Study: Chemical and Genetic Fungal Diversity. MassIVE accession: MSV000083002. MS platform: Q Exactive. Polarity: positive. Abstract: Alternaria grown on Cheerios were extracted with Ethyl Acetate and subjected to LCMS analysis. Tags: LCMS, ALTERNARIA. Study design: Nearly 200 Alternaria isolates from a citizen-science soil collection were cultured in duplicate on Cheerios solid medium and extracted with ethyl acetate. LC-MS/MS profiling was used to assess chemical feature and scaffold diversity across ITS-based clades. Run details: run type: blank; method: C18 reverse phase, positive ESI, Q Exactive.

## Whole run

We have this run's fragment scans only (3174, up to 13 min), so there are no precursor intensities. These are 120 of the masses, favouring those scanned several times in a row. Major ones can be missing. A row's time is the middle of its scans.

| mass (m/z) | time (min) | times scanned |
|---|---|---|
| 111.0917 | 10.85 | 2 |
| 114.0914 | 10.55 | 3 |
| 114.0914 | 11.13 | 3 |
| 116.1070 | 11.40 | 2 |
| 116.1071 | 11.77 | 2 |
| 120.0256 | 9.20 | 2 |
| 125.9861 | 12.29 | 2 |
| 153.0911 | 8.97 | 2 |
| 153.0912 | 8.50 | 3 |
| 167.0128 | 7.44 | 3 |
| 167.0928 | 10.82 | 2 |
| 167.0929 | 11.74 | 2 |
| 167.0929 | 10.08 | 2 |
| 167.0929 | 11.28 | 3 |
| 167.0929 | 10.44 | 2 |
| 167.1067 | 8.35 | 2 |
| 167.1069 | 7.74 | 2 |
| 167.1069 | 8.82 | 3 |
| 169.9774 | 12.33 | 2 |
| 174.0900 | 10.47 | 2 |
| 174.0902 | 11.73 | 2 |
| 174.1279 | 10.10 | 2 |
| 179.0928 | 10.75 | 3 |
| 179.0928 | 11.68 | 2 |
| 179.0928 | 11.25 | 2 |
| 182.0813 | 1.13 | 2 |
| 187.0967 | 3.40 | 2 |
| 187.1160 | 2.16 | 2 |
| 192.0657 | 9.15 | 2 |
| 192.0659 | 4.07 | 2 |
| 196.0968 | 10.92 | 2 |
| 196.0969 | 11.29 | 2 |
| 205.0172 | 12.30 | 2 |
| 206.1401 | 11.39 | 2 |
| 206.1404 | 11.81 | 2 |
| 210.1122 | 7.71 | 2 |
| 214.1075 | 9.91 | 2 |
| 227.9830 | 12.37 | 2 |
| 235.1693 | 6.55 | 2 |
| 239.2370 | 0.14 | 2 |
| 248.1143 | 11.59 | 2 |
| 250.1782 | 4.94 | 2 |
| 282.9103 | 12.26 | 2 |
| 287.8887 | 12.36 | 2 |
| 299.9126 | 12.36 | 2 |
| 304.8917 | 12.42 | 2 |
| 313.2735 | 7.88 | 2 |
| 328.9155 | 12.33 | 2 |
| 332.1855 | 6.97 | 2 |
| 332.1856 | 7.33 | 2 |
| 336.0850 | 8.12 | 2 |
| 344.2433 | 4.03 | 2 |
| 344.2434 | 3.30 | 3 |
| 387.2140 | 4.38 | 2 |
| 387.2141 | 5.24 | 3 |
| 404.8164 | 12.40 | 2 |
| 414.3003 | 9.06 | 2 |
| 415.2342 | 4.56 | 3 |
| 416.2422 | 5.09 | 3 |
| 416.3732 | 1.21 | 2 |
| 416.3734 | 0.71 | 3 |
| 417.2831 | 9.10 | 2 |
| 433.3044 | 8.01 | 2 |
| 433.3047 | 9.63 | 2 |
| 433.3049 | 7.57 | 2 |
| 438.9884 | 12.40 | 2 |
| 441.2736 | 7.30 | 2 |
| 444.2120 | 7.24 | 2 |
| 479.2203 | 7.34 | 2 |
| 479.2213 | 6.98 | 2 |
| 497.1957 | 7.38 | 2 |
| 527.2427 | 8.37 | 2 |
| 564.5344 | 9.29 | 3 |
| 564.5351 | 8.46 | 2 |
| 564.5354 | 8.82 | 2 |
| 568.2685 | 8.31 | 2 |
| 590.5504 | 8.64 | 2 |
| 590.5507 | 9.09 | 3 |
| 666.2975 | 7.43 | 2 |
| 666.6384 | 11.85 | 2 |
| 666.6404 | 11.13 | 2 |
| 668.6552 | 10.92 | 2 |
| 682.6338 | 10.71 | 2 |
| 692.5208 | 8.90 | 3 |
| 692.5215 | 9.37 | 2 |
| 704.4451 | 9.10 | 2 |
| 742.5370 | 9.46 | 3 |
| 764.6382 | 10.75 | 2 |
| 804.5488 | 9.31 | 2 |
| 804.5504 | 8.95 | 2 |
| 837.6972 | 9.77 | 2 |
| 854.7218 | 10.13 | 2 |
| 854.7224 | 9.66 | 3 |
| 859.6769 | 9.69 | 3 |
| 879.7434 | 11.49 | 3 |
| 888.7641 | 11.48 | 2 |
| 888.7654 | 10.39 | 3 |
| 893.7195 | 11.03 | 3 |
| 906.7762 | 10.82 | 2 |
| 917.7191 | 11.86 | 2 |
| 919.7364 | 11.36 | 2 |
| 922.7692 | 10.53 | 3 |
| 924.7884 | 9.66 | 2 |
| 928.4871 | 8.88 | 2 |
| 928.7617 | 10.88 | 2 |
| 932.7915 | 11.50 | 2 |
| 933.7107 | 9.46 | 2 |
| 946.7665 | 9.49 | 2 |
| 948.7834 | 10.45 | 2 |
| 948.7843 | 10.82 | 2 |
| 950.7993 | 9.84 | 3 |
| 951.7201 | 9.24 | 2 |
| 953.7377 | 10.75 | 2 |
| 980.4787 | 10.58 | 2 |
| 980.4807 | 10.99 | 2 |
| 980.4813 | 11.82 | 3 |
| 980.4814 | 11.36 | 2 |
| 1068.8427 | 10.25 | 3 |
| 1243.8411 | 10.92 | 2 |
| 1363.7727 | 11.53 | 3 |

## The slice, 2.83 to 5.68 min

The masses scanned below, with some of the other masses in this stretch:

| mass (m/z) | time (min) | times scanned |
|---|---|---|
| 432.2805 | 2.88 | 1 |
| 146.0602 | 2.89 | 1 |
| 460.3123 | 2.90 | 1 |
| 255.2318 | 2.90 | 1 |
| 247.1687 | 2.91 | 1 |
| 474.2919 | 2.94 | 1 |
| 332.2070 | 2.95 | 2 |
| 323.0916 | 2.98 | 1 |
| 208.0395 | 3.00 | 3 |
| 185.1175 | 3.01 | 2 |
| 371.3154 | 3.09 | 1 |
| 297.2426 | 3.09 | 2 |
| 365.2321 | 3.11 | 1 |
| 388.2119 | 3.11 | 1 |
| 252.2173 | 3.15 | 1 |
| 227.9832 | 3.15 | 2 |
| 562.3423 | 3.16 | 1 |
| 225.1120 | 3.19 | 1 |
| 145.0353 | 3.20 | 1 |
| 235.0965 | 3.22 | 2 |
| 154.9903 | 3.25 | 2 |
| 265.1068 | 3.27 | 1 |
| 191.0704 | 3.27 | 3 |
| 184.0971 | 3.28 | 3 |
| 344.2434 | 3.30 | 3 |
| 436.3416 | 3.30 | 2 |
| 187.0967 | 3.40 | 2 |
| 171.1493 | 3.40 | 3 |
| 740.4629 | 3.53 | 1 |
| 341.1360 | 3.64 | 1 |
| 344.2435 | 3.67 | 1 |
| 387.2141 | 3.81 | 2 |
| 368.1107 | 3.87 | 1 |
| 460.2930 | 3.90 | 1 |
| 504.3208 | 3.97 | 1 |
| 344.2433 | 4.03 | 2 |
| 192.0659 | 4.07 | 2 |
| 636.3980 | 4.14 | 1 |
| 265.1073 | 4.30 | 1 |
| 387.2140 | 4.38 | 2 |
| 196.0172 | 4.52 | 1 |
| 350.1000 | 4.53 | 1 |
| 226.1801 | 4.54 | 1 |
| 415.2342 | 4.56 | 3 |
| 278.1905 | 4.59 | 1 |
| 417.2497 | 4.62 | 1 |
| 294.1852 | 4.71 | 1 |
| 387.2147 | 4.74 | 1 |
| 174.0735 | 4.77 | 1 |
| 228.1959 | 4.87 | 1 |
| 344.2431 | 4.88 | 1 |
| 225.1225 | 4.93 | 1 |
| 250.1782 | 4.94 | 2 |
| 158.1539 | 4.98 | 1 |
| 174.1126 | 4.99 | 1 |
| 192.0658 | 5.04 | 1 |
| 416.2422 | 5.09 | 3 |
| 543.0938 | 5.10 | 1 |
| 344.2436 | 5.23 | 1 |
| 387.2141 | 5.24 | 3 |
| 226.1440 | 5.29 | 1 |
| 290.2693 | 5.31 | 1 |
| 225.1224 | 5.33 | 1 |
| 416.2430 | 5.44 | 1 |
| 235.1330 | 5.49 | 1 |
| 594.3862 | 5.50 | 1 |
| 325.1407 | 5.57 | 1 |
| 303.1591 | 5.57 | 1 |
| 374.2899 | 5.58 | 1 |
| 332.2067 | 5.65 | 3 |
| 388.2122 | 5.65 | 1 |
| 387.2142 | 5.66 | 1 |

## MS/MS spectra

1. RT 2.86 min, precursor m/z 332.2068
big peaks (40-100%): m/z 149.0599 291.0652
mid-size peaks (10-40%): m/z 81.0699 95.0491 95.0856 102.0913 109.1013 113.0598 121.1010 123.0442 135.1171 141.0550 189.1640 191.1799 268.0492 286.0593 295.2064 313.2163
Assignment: Ion formula probably C16H30NO6+. A better scan would help confirm this. (p = 0.78).
Peak assignments:
  191.1799 C14H23+ (C2H7NO6 lost)
  189.1640 C14H21+
  149.0599 C9H9O2+
  141.0550 C7H9O3+ (C9H21NO3 lost)
  135.1171 C10H15+ (C6H15NO6 lost)
  123.0442 C7H7O2+
  121.1010 C9H13+
  113.0598 C6H9O2+
  109.1013 C8H13+
  95.0856 C7H11+
  95.0491 C6H7O+
  81.0699 C6H9+

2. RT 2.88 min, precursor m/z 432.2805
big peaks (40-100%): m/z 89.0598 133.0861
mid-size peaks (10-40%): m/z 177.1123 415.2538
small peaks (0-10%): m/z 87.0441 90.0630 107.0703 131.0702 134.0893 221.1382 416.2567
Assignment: [M+NH4]+ of C18H38O10, probably Nonaethylene glycol, OCCOCCOCCOCCOCCOCCOCCOCCOCCO. (p = 0.88). Class: Organooxygen compounds.
Possible structures for C18H38O10 [M+NH4]+ (probability):
  Nonaethylene glycol, OCCOCCOCCOCCOCCOCCOCCOCCOCCO (0.88)
  something else (0.12)
Peak assignments:
  415.2538 C18H39O10+ (NH3 lost)
  177.1123 C8H17O4+
  133.0861 C6H13O3+
  89.0598 C4H9O2+
  87.0441 C4H7O2+

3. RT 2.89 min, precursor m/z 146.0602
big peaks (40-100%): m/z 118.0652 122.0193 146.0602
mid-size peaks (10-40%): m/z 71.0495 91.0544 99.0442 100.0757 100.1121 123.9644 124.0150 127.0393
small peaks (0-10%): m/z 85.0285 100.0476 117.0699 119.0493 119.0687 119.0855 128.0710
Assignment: Ion formula probably C9H8NO+. Much of the strong signal is not assigned to this ion.

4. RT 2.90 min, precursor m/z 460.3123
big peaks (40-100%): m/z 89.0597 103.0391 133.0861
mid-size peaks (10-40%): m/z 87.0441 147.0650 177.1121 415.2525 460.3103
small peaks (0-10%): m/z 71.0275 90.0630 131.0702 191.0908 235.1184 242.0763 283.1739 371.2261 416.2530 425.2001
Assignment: Tentatively PEG-10EO, CCOCCOCCOCCOCCOCCOCCOCCOCCOCCO (C20H42O10, [M+NH4]+). (p = 0.53). Class: Organooxygen compounds.
Possible structures for C20H42O10 [M+NH4]+ (probability):
  PEG-10EO, CCOCCOCCOCCOCCOCCOCCOCCOCCOCCO (0.53)
  something else (0.47)
Peak assignments:
  460.3103 precursor
  415.2525 C18H39O10+ (C2H7N lost)
  191.0908 C8H15O5+
  177.1121 C8H17O4+
  147.0650 C6H11O4+
  133.0861 C6H13O3+
  103.0391 C4H7O3+
  89.0597 C4H9O2+
  87.0441 C4H7O2+

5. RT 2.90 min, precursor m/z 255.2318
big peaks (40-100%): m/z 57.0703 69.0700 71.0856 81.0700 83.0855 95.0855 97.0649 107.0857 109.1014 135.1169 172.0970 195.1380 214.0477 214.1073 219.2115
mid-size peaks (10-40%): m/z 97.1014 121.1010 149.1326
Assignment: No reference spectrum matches. No confident formula. Mass differences fit 2 H2O to 219.2115. By mass alone: 109.1014 C8H13+, 97.1014 C7H13+, 97.0649 C6H9O+, 95.0855 C7H11+, 83.0855 C6H11+, 81.0700 C6H9+, 71.0856 C5H11+, 69.0700 C5H9+, 57.0703 C4H9+.

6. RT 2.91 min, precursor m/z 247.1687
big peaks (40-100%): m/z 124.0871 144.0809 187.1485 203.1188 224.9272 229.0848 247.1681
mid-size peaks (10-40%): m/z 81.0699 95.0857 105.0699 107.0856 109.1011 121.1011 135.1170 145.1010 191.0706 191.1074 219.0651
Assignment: Ion formula probably C16H23O2+. (p = 0.53).
Peak assignments:
  247.1681 precursor
  191.1074 C12H15O2+ (C4H8 lost)
  187.1485 C14H19+ (C2H4O2 lost)
  145.1010 C11H13+ (C5H10O2 lost)
  135.1170 C10H15+ (C6H8O2 lost)
  121.1011 C9H13+ (C7H10O2 lost)
  109.1011 C8H13+ (C8H10O2 lost)
  107.0856 C8H11+ (C8H12O2 lost)
  105.0699 C8H9+ (C8H14O2 lost)
  95.0857 C7H11+ (C9H12O2 lost)
  81.0699 C6H9+ (C10H14O2 lost)

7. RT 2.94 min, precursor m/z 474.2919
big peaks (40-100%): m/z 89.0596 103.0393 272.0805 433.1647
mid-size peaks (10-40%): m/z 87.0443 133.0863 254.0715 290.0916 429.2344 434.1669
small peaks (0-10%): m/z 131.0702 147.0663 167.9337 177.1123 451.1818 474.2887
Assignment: The ion is C20H44NO11+. A better scan would help confirm this. Much of the strong signal is not assigned to this ion.

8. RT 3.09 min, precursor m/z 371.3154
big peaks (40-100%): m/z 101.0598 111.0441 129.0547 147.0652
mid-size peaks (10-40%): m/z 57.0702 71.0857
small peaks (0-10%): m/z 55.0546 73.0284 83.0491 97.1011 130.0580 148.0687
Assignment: Level 2: Di(2-ethylhexyl) adipate | C22H42O4 | [M+H]+ | CCCCC(CC)COC(=O)CCCCC(=O)OCC(CC)CCCC A positional isomer or stereoisomer could give the same spectrum. Belongs to Fatty Acyls.
Peak assignments:
  147.0652 C6H11O4+
  129.0547 C6H9O3+
  111.0441 C6H7O2+
  101.0598 C5H9O2+
  71.0857 C5H11+
  57.0702 C4H9+
  55.0546 C4H7+

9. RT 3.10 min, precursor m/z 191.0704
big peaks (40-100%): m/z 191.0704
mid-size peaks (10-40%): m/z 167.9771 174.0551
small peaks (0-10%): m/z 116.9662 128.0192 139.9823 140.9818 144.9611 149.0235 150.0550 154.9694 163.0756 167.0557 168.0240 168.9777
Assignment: Ion formula probably C11H11O3+. A better scan would help confirm this.

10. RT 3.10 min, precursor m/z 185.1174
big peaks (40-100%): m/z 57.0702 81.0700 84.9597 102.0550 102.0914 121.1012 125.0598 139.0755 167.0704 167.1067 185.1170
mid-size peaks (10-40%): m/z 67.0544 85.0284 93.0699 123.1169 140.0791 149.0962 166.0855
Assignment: Ion C10H17O3+, likely [M+H]+ of C10H16O3; structure open. (p = 0.91).
Peak assignments:
  185.1170 precursor
  167.1067 C10H15O2+ (H2O lost)
  149.0962 C10H13O+ (2 H2O lost)
  139.0755 C8H11O2+ (C2H6O lost)
  125.0598 C7H9O2+ (C3H8O lost)
  123.1169 C9H15+ (CH2O3 lost)
  121.1012 C9H13+ (CH2O2 + H2O lost)
  93.0699 C7H9+ (C3H8O3 lost)
  85.0284 C4H5O2+ (C6H12O lost)
  81.0700 C6H9+ (C4H8O3 lost)
  67.0544 C5H7+ (C5H10O3 lost)
  57.0702 C4H9+ (C6H8O3 lost)

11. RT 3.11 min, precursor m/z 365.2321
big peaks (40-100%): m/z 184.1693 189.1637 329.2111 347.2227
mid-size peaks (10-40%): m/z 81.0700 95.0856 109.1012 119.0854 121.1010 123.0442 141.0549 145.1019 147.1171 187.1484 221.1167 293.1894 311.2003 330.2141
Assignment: Ion C21H33O5+, likely [M+H]+ of C21H32O5; structure open. (p = 0.95).
Peak assignments:
  347.2227 C21H31O4+ (H2O lost)
  329.2111 C21H29O3+ (2 H2O lost)
  311.2003 C21H27O2+ (3 H2O lost)
  293.1894 C21H25O+
  221.1167 C13H17O3+ (C8H16O2 lost)
  189.1637 C14H21+ (C7H12O5 lost)
  187.1484 C14H19+ (C7H14O5 lost)
  147.1171 C11H15+
  145.1019 C11H13+
  141.0549 C7H9O3+
  123.0442 C7H7O2+
  121.1010 C9H13+
  119.0854 C9H11+
  109.1012 C8H13+
  95.0856 C7H11+
  81.0700 C6H9+

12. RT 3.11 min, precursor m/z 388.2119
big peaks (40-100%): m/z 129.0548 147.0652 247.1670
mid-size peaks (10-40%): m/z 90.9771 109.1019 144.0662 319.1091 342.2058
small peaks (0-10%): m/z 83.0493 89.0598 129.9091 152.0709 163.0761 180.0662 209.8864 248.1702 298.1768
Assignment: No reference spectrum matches. No confident formula. Mass differences fit CH2O2 to 342.2058. By mass alone: 152.0709 C8H10NO2+, 147.0652 C6H11O4+, 144.0662 C6H10NO3+, 129.0548 C6H9O3+, 89.0598 C4H9O2+, 83.0493 C5H7O+.

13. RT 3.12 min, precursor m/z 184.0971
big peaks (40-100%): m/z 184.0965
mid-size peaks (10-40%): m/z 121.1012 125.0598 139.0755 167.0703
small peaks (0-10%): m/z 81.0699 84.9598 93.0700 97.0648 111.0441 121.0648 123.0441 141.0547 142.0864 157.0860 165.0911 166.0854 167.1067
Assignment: The ion is C9H14NO3+. (p = 1.00).
Peak assignments:
  184.0965 precursor
  167.0703 C9H11O3+ (NH3 lost)
  166.0854 C9H12NO2+ (H2O lost)
  157.0860 C8H13O3+ (HCN lost)
  142.0864 C7H12NO2+ (C2H2O lost)
  141.0547 C7H9O3+ (C2H5N lost)
  139.0755 C8H11O2+ (CH3NO lost)
  125.0598 C7H9O2+ (C2H5NO lost)
  123.0441 C7H7O2+ (C2H7NO lost)
  121.0648 C8H9O+ (CH5NO2 lost)
  111.0441 C6H7O2+ (C3H7NO lost)
  97.0648 C6H9O+ (C3H5NO2 lost)
  93.0700 C7H9+ (C2H5NO3 lost)
  81.0699 C6H9+ (C3H5NO3 lost)

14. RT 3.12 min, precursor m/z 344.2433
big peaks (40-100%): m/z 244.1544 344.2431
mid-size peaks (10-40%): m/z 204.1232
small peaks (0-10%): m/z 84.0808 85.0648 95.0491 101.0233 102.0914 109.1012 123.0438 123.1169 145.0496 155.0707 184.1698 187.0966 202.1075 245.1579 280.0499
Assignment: Ion C18H34NO5+, likely [M+H]+ of C18H33NO5; structure open. (p = 0.98). Class: Fatty Acyls.
Possible structures for C18H33NO5 [M+H]+ (probability):
  CC(C)OC(=O)CCC(=O)OCCN1C(C)(C)CC(O)CC1(C)C (in silico) (0.08)
  COC(C)C(=O)CCC(=O)OCCN1C(C)(C)CC(O)CC1(C)C (0.06)
  CCCOC(=O)CCC(=O)OCCN1C(C)(C)CC(O)CC1(C)C (in silico) (0.04)
  something else (0.82)
Peak assignments:
  344.2431 precursor
  244.1544 C12H22NO4+ (C6H12O lost)
  204.1232 C9H18NO4+ (C9H16O lost)
  202.1075 C9H16NO4+ (C9H18O lost)
  187.0966 C9H15O4+ (C9H19NO lost)
  184.1698 C11H22NO+ (C7H12O4 lost)
  145.0496 C6H9O4+ (C12H25NO lost)
  123.1169 C9H15+
  123.0438 C7H7O2+
  109.1012 C8H13+
  102.0914 C5H12NO+
  101.0233 C4H5O3+
  95.0491 C6H7O+
  85.0648 C5H9O+

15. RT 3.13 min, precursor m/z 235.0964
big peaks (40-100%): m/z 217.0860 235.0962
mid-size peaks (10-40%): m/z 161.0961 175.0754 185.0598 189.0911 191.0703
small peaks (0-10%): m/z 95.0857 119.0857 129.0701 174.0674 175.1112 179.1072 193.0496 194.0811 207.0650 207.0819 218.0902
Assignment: The ion is C13H15O4+. (p = 1.00).
Peak assignments:
  235.0962 precursor
  217.0860 C13H13O3+ (H2O lost)
  193.0496 C10H9O4+ (C3H6 lost)
  191.0703 C11H11O3+ (C2H4O lost)
  189.0911 C12H13O2+ (CH2O2 lost)
  185.0598 C12H9O2+
  179.1072 C11H15O2+ (C2O2 lost)
  175.0754 C11H11O2+ (C2H4O2 lost)
  161.0961 C11H13O+ (C2H2O3 lost)

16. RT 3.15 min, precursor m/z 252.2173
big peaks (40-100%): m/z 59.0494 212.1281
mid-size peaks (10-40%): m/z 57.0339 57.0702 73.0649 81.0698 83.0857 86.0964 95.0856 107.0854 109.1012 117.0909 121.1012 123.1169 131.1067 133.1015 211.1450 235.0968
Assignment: Ion C12H30NO4+, likely [M+NH4]+ of C12H26O4; structure open. A better scan would help confirm this. (p = 0.84).
Peak assignments:
  133.1015 C10H13+
  131.1067 C7H15O2+
  123.1169 C9H15+
  121.1012 C9H13+
  117.0909 C6H13O2+
  109.1012 C8H13+
  107.0854 C8H11+
  95.0856 C7H11+
  83.0857 C6H11+
  81.0698 C6H9+
  73.0649 C4H9O+
  59.0494 C3H7O+
  57.0702 C4H9+
  57.0339 C3H5O+

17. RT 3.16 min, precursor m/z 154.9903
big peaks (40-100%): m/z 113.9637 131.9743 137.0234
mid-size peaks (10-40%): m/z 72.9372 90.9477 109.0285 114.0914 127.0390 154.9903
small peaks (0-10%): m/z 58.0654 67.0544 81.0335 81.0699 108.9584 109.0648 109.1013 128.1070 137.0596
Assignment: Reads as iron adduct ion (FeC4H7N2O+). (p = 0.93)

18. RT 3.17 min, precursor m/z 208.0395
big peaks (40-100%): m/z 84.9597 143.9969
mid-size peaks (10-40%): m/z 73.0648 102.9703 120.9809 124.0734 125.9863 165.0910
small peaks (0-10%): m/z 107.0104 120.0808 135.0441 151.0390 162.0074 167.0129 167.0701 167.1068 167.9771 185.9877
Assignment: Reads as calcium adduct ion (CaC7H10N3O2+). (p = 0.63)

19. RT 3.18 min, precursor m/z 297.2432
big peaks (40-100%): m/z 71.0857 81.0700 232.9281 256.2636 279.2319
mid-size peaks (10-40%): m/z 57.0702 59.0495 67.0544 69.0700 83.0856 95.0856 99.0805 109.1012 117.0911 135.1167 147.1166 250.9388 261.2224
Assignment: The ion is C18H33O3+. (p = 1.00).
Peak assignments:
  279.2319 C18H31O2+ (H2O lost)
  261.2224 C18H29O+ (2 H2O lost)
  147.1166 C11H15+
  135.1167 C10H15+ (C8H18O3 lost)
  117.0911 C6H13O2+ (C12H20O lost)
  109.1012 C8H13+ (C10H20O3 lost)
  99.0805 C6H11O+ (C12H22O2 lost)
  95.0856 C7H11+
  83.0856 C6H11+
  81.0700 C6H9+
  71.0857 C5H11+
  69.0700 C5H9+
  67.0544 C5H7+
  59.0495 C3H7O+
  57.0702 C4H9+

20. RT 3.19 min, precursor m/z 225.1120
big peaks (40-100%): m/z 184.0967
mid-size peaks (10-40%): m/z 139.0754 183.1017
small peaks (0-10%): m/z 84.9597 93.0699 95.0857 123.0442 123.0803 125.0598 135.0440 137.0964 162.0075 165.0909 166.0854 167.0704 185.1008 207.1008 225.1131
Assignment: Ion C12H17O4+, likely [M+H]+ of C12H16O4; structure open. Much of the strong signal is not assigned to this ion.

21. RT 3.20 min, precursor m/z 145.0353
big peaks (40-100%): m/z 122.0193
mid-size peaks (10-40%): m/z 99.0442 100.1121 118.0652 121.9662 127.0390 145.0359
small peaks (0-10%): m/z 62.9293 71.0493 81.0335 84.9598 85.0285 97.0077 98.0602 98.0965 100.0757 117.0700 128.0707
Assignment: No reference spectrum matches. No confident formula. By mass alone: 99.0442 C5H7O2+, 71.0493 C4H7O+.

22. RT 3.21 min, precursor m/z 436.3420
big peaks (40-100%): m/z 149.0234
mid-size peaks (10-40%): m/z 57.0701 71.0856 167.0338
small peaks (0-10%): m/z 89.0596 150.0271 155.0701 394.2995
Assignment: Ion C26H46NO4+, likely [M+NH4]+ of C26H42O4; structure open. (p = 0.92). Class: Benzene and substituted derivatives.
Possible structures for C26H42O4 [M+NH4]+ (probability):
  Dinonyl phthalate, CCCCCCCCCOC(=O)c1ccccc1C(=O)OCCCCCCCCC (0.11)
  Octyl decyl phthalate, CCCCCCCCCCOC(=O)c1ccccc1C(=O)OCCCCCCCC (0.05)
  1-O-heptyl 2-O-undecyl benzene-1,2-dicarboxylate, CCCCCCCCCCCOC(=O)c1ccccc1C(=O)OCCCCCCC (0.04)
  bis(2-ethylheptyl) benzene-1,2-dicarboxylate, CCCCCC(CC)COC(=O)c1ccccc1C(=O)OCC(CC)CCCCC (0.03)
  something else (0.77)
Peak assignments:
  167.0338 C8H7O4+
  149.0234 C8H5O3+
  71.0856 C5H11+
  57.0701 C4H9+

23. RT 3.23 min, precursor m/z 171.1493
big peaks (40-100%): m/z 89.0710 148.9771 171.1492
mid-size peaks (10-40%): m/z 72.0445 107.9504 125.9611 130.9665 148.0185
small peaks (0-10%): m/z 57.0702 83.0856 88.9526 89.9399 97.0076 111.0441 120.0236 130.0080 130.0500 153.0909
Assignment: Ion formula probably C9H19N2O+.

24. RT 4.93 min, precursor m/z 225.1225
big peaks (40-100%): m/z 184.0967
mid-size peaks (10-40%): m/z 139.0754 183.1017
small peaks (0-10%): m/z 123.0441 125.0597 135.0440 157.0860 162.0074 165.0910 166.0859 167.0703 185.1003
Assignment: Ion formula probably C11H17N2O3+. (p = 0.51).
Peak assignments:
  184.0967 C9H14NO3+ (C2H3N lost)
  183.1017 C10H15O3+ (CH2N2 lost)
  167.0703 C9H11O3+ (C2H6N2 lost)
  139.0754 C8H11O2+ (C3H6N2O lost)
  125.0597 C7H9O2+ (C4H8N2O lost)

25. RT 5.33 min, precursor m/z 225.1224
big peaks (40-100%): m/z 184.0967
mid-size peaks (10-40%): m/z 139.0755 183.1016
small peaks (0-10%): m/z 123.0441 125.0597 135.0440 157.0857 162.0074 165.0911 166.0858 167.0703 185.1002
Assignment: Ion formula probably C11H17N2O3+. (p = 0.51).
Peak assignments:
  184.0967 C9H14NO3+ (C2H3N lost)
  183.1016 C10H15O3+ (CH2N2 lost)
  167.0703 C9H11O3+ (C2H6N2 lost)
  139.0755 C8H11O2+ (C3H6N2O lost)
  125.0597 C7H9O2+ (C4H8N2O lost)

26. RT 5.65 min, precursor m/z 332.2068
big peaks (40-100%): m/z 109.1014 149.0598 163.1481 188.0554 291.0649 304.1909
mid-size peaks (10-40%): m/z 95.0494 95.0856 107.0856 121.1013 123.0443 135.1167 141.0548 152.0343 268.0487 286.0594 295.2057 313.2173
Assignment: Ion formula probably C16H30NO6+. The call may need more than this one scan. (p = 0.56).
Peak assignments:
  188.0554 C7H10NO5+ (C9H20O lost)
  163.1481 C12H19+ (C4H11NO6 lost)
  152.0343 C7H6NO3+
  149.0598 C9H9O2+
  141.0548 C7H9O3+ (C9H21NO3 lost)
  135.1167 C10H15+ (C6H15NO6 lost)
  123.0443 C7H7O2+
  121.1013 C9H13+
  109.1014 C8H13+
  107.0856 C8H11+
  95.0856 C7H11+
  95.0494 C6H7O+

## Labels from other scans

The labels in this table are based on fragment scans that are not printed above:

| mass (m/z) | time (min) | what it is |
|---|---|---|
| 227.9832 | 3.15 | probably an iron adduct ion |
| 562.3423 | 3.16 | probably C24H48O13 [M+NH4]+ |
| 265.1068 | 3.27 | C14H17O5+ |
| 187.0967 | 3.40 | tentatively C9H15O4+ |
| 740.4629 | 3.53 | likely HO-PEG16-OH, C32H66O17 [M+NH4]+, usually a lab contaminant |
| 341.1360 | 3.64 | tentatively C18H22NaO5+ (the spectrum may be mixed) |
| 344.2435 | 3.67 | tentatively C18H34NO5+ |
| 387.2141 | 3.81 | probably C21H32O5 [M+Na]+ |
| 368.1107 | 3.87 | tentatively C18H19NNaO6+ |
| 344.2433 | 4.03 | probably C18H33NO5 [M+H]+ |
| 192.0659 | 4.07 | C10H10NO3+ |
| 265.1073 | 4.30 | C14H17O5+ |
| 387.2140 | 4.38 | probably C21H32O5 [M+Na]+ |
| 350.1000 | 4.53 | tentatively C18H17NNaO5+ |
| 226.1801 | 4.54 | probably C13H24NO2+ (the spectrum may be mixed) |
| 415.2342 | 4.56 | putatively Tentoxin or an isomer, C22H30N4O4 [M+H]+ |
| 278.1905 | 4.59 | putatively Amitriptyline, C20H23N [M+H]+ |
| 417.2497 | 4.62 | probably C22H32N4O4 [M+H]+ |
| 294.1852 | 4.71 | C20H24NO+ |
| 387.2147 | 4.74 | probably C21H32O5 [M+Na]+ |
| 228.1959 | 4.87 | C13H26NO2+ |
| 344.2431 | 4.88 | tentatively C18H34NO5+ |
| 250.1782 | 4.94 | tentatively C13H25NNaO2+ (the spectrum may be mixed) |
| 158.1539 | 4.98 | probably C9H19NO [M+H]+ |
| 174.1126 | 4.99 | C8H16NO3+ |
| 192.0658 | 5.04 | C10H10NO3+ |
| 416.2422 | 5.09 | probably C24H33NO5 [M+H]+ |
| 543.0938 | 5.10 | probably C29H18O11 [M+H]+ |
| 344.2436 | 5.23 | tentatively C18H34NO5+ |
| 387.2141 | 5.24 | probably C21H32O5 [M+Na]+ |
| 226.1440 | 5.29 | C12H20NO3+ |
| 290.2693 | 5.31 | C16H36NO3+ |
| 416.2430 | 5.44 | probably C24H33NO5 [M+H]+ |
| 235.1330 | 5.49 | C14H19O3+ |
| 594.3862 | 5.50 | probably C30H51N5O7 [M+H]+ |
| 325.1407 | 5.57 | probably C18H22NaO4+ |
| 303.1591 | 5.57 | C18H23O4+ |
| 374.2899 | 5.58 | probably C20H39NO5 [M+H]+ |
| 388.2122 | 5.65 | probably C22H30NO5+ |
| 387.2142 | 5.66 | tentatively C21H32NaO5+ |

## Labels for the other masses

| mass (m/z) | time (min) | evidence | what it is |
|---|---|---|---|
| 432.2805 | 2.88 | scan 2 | likely Nonaethylene glycol, C18H38O10 [M+NH4]+, usually a lab contaminant |
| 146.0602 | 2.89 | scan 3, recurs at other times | tentatively C9H8NO+ (the spectrum may be mixed) (perhaps background, or a peak's tail) |
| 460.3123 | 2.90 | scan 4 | tentatively PEG-10EO, C20H42O10 [M+NH4]+, usually a lab contaminant |
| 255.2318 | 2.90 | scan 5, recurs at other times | not assigned (perhaps background, or a peak's tail) |
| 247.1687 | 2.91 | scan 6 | tentatively C16H23O2+ |
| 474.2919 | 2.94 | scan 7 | probably C20H44NO11+ (the spectrum may be mixed) |
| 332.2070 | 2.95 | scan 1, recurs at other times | tentatively C16H30NO6+ (perhaps background, or a peak's tail) |
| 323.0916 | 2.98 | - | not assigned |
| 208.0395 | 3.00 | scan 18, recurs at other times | probably a calcium adduct ion (perhaps background, or a peak's tail) |
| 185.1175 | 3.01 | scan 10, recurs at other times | probably C10H16O3 [M+H]+ (perhaps background, or a peak's tail) |
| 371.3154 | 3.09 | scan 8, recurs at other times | putatively Di(2-ethylhexyl) adipate, C22H42O4 [M+H]+, usually a lab contaminant (perhaps background, or a peak's tail) |
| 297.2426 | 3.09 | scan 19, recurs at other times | C18H33O3+ (perhaps background, or a peak's tail) |
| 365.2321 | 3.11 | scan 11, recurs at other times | probably C21H32O5 [M+H]+ (perhaps background, or a peak's tail) |
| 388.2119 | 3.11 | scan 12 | not assigned |
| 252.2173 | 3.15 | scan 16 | probably C12H26O4 [M+NH4]+ |
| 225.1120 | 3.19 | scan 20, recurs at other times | probably C12H16O4 [M+H]+ (the spectrum may be mixed) (perhaps background, or a peak's tail) |
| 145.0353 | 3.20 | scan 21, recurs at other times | not assigned (perhaps background, or a peak's tail) |
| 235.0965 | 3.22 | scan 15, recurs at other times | C13H15O4+ (perhaps background, or a peak's tail) |
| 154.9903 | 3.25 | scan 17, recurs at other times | probably an iron adduct ion (perhaps background, or a peak's tail) |
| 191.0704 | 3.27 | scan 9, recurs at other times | tentatively C11H11O3+ (perhaps background, or a peak's tail) |
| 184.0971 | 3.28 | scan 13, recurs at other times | C9H14NO3+ (perhaps background, or a peak's tail) |
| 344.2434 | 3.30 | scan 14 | probably C18H33NO5 [M+H]+ |
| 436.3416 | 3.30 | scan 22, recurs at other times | probably C26H42O4 [M+NH4]+ (perhaps background, or a peak's tail) |
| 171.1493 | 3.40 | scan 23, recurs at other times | tentatively C9H19N2O+ (perhaps background, or a peak's tail) |
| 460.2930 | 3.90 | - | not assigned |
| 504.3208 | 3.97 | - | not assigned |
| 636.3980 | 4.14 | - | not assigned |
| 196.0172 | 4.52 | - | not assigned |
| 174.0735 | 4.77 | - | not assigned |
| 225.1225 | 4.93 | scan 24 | tentatively C11H17N2O3+ |
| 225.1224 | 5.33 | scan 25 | tentatively C11H17N2O3+ |
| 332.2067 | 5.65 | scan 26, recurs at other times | tentatively C16H30NO6+ (perhaps background, or a peak's tail) |